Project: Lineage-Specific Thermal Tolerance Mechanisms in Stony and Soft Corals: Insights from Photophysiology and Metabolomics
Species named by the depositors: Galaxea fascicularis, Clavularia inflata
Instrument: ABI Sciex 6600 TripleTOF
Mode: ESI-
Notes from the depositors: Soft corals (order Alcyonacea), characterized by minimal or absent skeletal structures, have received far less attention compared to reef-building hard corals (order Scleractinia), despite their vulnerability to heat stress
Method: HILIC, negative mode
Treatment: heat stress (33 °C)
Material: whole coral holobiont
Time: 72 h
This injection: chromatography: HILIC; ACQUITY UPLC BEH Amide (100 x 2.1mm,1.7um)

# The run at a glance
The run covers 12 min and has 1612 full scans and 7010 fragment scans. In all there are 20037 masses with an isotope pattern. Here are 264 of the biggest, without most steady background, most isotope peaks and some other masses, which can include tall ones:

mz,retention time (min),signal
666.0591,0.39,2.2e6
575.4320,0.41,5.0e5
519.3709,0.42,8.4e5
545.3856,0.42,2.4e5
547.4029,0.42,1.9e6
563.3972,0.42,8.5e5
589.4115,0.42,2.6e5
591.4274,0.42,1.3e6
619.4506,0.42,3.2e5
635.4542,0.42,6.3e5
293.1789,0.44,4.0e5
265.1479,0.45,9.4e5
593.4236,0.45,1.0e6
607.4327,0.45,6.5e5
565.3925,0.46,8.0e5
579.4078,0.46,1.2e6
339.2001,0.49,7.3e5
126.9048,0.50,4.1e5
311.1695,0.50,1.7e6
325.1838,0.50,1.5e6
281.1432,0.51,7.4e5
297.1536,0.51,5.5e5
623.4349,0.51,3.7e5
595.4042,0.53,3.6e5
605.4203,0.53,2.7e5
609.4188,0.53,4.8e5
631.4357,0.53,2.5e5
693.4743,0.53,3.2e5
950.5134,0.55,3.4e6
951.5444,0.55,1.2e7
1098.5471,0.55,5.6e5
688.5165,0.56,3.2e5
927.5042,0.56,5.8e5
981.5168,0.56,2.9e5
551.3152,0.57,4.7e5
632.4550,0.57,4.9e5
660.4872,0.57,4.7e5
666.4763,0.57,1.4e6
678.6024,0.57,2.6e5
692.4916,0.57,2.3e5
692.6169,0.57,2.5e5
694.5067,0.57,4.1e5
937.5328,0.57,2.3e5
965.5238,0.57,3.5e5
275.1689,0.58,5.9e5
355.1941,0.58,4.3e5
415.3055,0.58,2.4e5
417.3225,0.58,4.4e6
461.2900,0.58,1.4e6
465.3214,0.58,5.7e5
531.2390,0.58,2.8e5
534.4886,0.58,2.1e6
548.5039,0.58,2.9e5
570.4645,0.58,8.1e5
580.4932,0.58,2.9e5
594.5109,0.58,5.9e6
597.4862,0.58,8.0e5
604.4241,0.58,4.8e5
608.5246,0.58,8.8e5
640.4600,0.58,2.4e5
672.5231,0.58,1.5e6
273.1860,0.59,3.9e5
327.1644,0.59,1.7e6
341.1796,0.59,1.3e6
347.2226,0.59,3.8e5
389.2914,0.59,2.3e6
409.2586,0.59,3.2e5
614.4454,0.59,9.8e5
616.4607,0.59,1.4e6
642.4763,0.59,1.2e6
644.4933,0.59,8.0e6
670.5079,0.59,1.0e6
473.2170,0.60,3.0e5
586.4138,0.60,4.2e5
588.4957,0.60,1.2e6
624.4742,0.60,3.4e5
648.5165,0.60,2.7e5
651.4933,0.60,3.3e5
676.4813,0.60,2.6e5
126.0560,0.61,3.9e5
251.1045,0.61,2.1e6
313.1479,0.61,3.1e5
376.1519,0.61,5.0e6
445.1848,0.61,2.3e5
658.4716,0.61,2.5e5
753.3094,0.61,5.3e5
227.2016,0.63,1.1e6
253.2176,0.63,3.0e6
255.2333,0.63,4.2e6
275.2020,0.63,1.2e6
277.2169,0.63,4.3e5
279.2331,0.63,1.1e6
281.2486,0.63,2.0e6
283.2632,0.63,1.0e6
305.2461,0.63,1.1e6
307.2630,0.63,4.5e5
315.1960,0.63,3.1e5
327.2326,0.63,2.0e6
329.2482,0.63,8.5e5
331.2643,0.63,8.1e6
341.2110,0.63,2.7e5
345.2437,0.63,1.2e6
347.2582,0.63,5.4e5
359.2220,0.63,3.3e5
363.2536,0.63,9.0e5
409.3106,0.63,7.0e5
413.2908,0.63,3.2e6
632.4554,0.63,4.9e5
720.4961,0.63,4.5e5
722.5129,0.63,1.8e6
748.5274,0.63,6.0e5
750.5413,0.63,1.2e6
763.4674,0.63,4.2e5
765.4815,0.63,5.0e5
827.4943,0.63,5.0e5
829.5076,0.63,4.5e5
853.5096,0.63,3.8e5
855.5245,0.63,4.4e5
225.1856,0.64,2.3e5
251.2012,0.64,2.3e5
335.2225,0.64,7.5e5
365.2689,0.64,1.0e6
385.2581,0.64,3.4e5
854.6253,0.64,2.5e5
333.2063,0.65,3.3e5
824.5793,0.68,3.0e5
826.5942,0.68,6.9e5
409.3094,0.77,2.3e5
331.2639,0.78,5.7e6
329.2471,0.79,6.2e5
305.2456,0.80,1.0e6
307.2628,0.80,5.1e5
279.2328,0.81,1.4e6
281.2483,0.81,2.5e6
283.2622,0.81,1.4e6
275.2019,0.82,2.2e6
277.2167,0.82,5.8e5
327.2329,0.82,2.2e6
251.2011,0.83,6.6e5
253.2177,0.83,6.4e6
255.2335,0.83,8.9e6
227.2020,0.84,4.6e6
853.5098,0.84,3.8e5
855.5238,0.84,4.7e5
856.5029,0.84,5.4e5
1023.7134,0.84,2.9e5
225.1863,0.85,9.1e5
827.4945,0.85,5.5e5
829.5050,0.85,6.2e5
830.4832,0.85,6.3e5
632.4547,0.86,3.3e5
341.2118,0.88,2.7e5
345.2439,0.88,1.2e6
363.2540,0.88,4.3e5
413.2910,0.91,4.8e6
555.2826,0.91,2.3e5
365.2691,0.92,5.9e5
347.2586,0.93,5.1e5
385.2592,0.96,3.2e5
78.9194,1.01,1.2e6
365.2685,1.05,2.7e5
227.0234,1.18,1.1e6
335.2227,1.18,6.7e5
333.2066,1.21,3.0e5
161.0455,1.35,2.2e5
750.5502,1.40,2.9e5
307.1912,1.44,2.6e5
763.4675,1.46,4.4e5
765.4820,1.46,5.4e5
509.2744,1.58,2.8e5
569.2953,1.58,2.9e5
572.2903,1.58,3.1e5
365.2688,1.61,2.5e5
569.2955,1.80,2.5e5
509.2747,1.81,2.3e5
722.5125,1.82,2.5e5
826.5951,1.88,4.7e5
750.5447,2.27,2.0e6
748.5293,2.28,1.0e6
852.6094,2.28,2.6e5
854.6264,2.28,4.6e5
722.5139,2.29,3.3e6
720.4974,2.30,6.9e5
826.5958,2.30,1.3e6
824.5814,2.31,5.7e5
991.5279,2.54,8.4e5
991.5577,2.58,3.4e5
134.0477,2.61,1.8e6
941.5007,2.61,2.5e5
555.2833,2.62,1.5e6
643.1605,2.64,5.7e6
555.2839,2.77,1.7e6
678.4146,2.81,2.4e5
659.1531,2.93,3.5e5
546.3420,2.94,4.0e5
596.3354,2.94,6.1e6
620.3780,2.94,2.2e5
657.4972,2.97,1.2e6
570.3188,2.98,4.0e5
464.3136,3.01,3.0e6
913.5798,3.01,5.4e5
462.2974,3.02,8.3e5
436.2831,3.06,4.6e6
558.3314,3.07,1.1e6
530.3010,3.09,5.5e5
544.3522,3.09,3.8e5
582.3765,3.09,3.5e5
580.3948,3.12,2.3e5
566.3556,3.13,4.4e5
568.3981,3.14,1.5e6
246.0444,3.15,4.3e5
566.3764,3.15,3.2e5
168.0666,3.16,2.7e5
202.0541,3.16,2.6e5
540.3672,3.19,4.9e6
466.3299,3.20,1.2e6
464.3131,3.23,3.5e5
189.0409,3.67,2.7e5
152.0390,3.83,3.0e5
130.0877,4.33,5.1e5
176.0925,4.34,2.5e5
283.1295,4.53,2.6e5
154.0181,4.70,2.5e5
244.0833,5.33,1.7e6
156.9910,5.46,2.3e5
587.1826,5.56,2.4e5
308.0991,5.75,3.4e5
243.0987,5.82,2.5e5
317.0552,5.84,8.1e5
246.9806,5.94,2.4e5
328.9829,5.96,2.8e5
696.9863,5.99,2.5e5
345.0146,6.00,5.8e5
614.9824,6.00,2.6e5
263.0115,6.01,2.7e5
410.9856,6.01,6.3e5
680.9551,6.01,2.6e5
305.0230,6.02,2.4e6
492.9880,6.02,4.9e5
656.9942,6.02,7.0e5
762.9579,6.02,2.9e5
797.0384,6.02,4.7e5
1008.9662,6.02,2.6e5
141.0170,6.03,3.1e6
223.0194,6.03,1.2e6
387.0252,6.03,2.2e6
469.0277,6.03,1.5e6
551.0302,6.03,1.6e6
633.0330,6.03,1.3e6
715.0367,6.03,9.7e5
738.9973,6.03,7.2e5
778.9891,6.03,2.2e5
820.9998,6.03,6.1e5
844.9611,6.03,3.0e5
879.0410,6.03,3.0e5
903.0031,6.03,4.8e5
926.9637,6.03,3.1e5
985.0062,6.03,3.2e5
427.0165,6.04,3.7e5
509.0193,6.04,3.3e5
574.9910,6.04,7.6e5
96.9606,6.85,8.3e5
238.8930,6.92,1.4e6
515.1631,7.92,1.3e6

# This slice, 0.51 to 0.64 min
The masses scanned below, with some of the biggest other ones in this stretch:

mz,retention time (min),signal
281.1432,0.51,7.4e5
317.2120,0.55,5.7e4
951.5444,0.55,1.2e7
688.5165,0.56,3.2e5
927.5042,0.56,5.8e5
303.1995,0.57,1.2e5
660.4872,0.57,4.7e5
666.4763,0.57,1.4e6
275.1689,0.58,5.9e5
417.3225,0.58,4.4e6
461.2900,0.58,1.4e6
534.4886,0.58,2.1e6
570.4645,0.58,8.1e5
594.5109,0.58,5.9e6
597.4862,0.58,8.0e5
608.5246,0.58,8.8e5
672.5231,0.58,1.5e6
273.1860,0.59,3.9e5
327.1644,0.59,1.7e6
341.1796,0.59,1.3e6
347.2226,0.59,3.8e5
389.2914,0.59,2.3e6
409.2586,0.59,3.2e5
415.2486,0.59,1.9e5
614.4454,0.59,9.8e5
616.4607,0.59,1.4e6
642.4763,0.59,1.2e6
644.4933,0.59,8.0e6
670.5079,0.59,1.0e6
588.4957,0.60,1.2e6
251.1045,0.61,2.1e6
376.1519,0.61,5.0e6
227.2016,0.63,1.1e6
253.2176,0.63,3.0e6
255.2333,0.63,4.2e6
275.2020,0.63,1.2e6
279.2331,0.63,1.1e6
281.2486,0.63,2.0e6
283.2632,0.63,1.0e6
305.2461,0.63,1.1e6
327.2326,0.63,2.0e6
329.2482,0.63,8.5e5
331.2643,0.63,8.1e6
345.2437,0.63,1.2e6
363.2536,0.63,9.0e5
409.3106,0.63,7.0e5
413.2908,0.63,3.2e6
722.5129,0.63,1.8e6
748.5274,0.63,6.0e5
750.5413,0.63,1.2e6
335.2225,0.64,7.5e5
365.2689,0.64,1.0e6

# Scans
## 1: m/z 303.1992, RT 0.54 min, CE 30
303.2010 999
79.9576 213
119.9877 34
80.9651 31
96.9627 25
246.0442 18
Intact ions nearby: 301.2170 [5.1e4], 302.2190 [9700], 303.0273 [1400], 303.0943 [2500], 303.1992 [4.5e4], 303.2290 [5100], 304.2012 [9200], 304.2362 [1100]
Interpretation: Best ion formula, uncertain: C16H31O3S-. (p = 0.54).
Fragment ions:
  80.9651 HO3S-
  303.2010 C16H31O3S- (precursor)

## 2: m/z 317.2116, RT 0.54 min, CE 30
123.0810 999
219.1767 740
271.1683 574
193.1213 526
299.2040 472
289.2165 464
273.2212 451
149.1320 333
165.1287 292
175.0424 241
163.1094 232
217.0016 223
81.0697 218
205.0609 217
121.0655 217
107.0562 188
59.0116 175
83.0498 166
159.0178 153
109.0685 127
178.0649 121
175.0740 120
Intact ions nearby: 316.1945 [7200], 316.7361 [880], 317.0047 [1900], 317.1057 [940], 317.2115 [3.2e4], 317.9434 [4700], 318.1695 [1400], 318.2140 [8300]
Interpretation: Ion C20H29O3-, likely [M-H]- of C20H30O3; structure open. (p = 0.76).
Fragment ions:
  83.0498 C5H7O-
  121.0655 C8H9O-
  123.0810 C8H11O-
  165.1287 C11H17O-
  219.1767 C15H23O-
  271.1683 C18H23O2-
  273.2212 C19H29O-
  289.2165 C19H29O2-

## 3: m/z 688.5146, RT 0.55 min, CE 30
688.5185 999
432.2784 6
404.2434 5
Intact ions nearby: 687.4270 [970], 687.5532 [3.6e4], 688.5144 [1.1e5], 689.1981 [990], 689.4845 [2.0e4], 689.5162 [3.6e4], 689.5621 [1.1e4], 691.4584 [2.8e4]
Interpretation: Best ion formula, uncertain: C41H70NO7-. Another ion of the same compound would help confirm this. (p = 0.72).
Fragment ions:
  404.2434 C23H34NO5-
  432.2784 C25H38NO5-
  688.5185 C41H70NO7- (precursor)

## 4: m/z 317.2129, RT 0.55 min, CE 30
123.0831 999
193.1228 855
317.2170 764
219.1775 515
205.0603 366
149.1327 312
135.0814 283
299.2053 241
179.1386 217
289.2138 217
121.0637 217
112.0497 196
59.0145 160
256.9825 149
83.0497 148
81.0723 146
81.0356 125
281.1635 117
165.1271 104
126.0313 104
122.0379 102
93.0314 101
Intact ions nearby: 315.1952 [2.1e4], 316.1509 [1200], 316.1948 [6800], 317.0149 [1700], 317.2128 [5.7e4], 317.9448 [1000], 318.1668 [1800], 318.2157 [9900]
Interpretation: By mass alone: 81.0356 C5H5O-, 59.0145 C2H3O2-.

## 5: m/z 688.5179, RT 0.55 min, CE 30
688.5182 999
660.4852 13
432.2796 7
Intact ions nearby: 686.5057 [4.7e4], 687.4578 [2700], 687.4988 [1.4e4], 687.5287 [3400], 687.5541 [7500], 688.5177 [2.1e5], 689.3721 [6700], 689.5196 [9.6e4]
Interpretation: Best ion formula, uncertain: C41H70NO7-. Another ion of the same compound would help confirm this. (p = 0.57).
Fragment ions:
  660.4852 C39H66NO7-
  688.5182 C41H70NO7- (precursor)

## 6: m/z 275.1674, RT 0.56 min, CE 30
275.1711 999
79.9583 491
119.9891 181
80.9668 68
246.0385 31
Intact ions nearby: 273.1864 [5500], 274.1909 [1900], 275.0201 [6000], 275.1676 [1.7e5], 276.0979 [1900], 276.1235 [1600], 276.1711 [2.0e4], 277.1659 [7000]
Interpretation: Candidate ion formulas, none certain: C14H27O3S-, score 0.66. Top candidate: [M-H]- of C14H28O3S.

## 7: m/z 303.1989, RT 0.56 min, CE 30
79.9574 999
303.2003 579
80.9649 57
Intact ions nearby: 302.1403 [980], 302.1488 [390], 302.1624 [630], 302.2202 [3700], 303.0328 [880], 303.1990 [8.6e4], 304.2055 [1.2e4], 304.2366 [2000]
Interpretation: Best ion formula, uncertain: C16H31O3S-. Another ion of the same compound would help confirm this. (p = 0.72).
Fragment ions:
  80.9649 HO3S-
  303.2003 C16H31O3S- (precursor)

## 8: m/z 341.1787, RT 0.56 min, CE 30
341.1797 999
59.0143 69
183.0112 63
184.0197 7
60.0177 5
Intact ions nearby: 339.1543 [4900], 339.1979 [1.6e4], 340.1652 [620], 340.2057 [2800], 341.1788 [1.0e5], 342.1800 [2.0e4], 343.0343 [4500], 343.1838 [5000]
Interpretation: Ion C18H29O4S-, likely [M-H]- of C18H30O4S; structure open. (p = 0.90). Likely class: Benzene and substituted derivatives. This scan alone may not settle the call.
Fragment ions:
  59.0143 C2H3O2-
  183.0112 C8H7O3S-
  184.0197 C8H8O3S-•
  341.1797 C18H29O4S- (precursor)

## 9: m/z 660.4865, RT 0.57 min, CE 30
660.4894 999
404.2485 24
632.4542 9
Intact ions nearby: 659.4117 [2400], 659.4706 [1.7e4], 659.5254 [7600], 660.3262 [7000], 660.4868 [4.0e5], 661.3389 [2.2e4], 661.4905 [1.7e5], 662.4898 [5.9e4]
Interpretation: Elutes with scan 5, which has this ion among its fragments, so it may be a piece formed before the scan. From this scan alone: Best ion formula, uncertain: C39H66NO7-. Another ion of the same compound would help confirm this.

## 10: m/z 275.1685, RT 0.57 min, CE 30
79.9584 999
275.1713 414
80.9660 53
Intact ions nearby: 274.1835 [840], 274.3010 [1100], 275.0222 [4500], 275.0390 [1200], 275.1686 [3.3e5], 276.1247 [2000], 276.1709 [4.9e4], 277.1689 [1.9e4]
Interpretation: Ion C14H27O3S-, likely [M-H]- of C14H28O3S; structure open. (p = 1.00). Likely class: Organic sulfonic acids and derivatives.
Fragment ions:
  80.9660 HO3S-
  275.1713 C14H27O3S- (precursor)
Candidates for C14H28O3S [M-H]-, with the chance of each:
  tetradec-1-ene-1-sulfonic acid, CCCCCCCCCCCCC=CS(=O)(=O)O (0.44)
  something else (0.56)

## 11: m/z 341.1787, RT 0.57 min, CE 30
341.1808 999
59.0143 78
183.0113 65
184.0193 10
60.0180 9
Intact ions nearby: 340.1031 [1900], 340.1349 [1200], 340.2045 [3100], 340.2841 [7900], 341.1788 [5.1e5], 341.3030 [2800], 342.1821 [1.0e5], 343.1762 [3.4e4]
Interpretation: Ion C18H29O4S-, likely [M-H]- of C18H30O4S; structure open. (p = 0.90). Likely class: Benzene and substituted derivatives. This scan alone may not settle the call.
Fragment ions:
  59.0143 C2H3O2-
  183.0113 C8H7O3S-
  184.0193 C8H8O3S-•
  341.1808 C18H29O4S- (precursor)

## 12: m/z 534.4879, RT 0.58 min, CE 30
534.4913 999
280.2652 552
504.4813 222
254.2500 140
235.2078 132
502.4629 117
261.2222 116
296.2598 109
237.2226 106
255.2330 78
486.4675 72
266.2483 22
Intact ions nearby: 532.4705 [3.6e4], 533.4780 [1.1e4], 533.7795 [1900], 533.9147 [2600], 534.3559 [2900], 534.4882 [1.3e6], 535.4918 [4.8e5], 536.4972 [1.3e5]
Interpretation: The ion is C34H64NO3-. (p = 1.00). Likely class: Sphingolipids.
Fragment ions:
  235.2078 C16H27O-
  237.2226 C16H29O-
  254.2500 C16H32NO-
  255.2330 C16H31O2-
  261.2222 C18H29O-
  266.2483 C17H32NO-
  280.2652 C18H34NO-
  296.2598 C18H34NO2-
  486.4675 C33H60NO-
  502.4629 C33H60NO2-
  504.4813 C33H62NO2-
  534.4913 C34H64NO3- (precursor)

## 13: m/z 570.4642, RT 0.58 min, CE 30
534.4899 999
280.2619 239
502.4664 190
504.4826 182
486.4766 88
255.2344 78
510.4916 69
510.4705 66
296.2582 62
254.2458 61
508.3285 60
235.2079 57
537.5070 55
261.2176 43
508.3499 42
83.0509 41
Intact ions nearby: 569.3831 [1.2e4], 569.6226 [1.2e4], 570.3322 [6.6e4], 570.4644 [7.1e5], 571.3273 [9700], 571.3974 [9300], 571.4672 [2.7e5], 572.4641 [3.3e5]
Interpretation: Elutes with scan 12, and the two masses fit one molecule, C34H65NO3, as [M-H]- there and [M+Cl]- here. Tentatively the lipid Cer 34:2;O2 (C34H65NO3, [M+Cl]-). Another ion of the same compound would help confirm this. (p = 0.61).
Fragment ions:
  83.0509 C5H7O-
  235.2079 C16H27O-
  255.2344 C16H31O2-
  296.2582 C18H34NO2-
  502.4664 C33H60NO2-
  510.4916 C32H64NO3-
  534.4899 C34H64NO3-

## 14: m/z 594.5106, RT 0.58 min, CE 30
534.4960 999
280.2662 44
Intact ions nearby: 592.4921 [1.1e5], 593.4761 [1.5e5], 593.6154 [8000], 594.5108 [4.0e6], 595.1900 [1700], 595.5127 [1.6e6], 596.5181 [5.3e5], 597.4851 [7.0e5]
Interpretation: Elutes with scan 13, and together they fit one molecule, C34H65NO3, as [M+Cl]- there and [M+CH3COO]- here. So this ion is probably C36H68NO5-.

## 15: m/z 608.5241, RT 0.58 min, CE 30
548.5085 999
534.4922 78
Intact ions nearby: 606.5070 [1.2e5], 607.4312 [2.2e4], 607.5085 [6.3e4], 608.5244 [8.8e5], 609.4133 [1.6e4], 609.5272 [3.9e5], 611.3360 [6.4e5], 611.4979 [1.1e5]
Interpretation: Lipid Cer 35:2;O2 (C35H67NO3, [M+CH3COO]-); chains and positions are not fixed. (p = 0.91).
Fragment ions:
  534.4922 C34H64NO3-
  548.5085 C35H66NO3-

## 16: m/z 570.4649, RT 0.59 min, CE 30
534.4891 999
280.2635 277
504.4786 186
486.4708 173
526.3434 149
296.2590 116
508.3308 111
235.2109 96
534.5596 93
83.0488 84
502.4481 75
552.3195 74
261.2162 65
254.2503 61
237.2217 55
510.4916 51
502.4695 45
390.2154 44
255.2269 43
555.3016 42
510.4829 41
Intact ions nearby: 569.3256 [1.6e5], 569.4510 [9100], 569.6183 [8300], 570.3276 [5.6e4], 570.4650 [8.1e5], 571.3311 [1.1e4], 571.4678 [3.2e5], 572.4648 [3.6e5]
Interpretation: Comes out with scan 12, and the two masses fit one molecule, C34H65NO3, as [M-H]- there and [M+Cl]- here. Tentatively the lipid Cer 34:2;O2 (C34H65NO3, [M+Cl]-). Another ion of the same compound would help confirm this. (p = 0.61).
Fragment ions:
  237.2217 C16H29O-
  254.2503 C16H32NO-
  280.2635 C18H34NO-
  296.2590 C18H34NO2-
  486.4708 C33H60NO-
  504.4786 C33H62NO2-
  510.4916 C32H64NO3-
  534.4891 C34H64NO3-

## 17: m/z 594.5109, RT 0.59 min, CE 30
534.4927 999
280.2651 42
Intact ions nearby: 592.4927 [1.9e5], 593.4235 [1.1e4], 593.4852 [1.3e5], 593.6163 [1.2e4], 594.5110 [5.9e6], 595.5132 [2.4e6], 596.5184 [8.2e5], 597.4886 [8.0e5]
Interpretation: Appears at about the same time as scan 15, and together they fit one molecule, C35H67NO3, as [M+CH3COO]- there and [M+HCOO]- here. Without that clue: Tentatively the lipid Cer 34:2;O2 (C34H65NO3, [M+CH3COO]-). (p = 0.64).
Fragment ions:
  280.2651 C18H34NO-
  534.4927 C34H64NO3-

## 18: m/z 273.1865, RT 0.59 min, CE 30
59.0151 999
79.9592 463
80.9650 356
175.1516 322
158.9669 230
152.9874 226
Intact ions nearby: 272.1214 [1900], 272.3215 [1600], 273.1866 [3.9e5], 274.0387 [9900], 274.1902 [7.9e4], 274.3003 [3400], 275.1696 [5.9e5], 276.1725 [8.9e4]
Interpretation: Best ion formula, uncertain: C18H25O2-. Another ion of the same compound would help confirm this. Much of the strong signal is not assigned to this ion.

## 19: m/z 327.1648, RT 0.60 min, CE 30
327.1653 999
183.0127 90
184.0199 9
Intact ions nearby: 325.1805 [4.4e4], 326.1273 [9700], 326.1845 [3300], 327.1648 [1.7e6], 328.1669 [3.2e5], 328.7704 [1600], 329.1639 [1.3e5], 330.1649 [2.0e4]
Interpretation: Ion C17H27O4S-, likely [M-H]- of C17H28O4S; structure open. (p = 0.99). Likely class: Benzene and substituted derivatives.
Fragment ions:
  183.0127 C8H7O3S-
  327.1653 C17H27O4S- (precursor)

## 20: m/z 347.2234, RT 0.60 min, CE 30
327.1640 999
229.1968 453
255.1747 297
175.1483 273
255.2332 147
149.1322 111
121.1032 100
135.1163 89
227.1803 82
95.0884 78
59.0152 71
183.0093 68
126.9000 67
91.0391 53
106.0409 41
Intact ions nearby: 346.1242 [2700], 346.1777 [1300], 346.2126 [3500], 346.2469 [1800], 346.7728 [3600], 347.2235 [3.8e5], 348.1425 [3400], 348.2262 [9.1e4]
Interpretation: Best ion formula, uncertain: C21H31O4-.

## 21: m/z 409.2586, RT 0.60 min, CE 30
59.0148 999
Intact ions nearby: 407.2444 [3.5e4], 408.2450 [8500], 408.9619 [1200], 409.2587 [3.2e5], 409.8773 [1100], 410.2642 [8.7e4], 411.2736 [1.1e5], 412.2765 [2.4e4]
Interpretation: Ion C23H37O6-, likely [M+HCOO]- of C22H36O4; structure open. Another ion of the same compound would help confirm this. (p = 0.76).
Fragment ions:
  59.0148 C2H3O2-

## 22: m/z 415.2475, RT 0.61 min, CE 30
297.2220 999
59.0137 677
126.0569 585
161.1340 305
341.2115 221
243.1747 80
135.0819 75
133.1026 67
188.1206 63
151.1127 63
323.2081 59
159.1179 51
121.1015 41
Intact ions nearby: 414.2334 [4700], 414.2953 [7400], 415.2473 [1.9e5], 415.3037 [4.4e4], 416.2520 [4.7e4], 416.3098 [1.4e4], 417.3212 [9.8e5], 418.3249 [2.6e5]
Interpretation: The ion is C25H35O5-. (p = 0.95).
Fragment ions:
  59.0137 C2H3O2-
  121.1015 C9H13-
  133.1026 C10H13-
  135.0819 C9H11O-
  151.1127 C10H15O-
  159.1179 C12H15-
  161.1340 C12H17-
  243.1747 C17H23O-
  297.2220 C21H29O-
  341.2115 C22H29O3-

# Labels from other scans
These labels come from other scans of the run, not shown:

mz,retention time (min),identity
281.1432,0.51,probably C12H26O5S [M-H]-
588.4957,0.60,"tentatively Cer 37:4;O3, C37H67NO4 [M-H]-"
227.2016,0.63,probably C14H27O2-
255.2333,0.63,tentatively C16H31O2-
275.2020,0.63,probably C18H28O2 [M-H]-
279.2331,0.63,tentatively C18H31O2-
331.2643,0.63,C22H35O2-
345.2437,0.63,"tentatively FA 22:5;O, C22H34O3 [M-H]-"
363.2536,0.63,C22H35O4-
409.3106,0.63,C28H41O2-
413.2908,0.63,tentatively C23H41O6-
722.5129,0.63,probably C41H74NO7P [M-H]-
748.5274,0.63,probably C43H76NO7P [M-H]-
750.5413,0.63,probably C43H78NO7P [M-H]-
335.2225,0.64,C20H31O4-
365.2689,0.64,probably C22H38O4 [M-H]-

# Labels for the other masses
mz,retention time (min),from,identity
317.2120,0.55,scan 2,probably C20H30O3 [M-H]-
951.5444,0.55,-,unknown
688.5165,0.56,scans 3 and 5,tentatively C41H70NO7-
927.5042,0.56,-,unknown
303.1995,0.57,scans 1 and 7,tentatively C16H31O3S-
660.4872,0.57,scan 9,tentatively C39H66NO7-
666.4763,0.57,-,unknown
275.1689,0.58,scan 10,probably C14H28O3S [M-H]-
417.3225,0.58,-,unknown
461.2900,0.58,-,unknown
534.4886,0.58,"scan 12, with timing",probably [M-H]- of the molecule that gives 570.4645 (tentatively Cer 34:2;O2)
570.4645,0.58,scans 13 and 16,"tentatively Cer 34:2;O2, C34H65NO3 [M+Cl]-"
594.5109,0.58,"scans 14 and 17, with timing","tentatively Cer 34:2;O2, C34H65NO3 [M+CH3COO]-, though it may just be [M+HCOO]- of the molecule that gives 608.5246 (Cer 35:2;O2)"
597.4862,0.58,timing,probably [M+NO3]- of the molecule that gives 570.4645 (tentatively Cer 34:2;O2)
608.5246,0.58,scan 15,"Cer 35:2;O2, C35H67NO3 [M+CH3COO]-"
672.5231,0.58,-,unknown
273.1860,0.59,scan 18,tentatively C18H25O2- (the spectrum may be mixed)
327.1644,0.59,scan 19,probably C17H28O4S [M-H]-
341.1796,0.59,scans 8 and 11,probably C18H30O4S [M-H]-
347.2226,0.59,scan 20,tentatively C21H31O4-
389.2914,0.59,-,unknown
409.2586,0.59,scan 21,probably C22H36O4 [M+HCOO]-
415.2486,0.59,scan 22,C25H35O5-
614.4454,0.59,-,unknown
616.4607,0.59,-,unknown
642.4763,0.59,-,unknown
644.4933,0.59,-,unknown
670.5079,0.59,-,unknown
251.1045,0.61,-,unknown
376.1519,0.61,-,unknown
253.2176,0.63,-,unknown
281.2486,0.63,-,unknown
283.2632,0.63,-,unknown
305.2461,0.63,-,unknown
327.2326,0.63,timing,probably [M-H-H2O]- of the molecule that gives 345.2437 (tentatively FA 22:5;O)
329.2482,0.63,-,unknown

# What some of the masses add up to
- At 0.58 min, 3 masses probably come from one molecule, tentatively Cer 34:2;O2 (C34H65NO3): 570.4645 [M+Cl]-, 534.4886 [M-H]- and 597.4862 [M+NO3]-.
- At 0.63 min, 2 masses probably come from one molecule, tentatively FA 22:5;O (C22H34O3): 345.2437 [M-H]- and 327.2326 [M-H-H2O]-.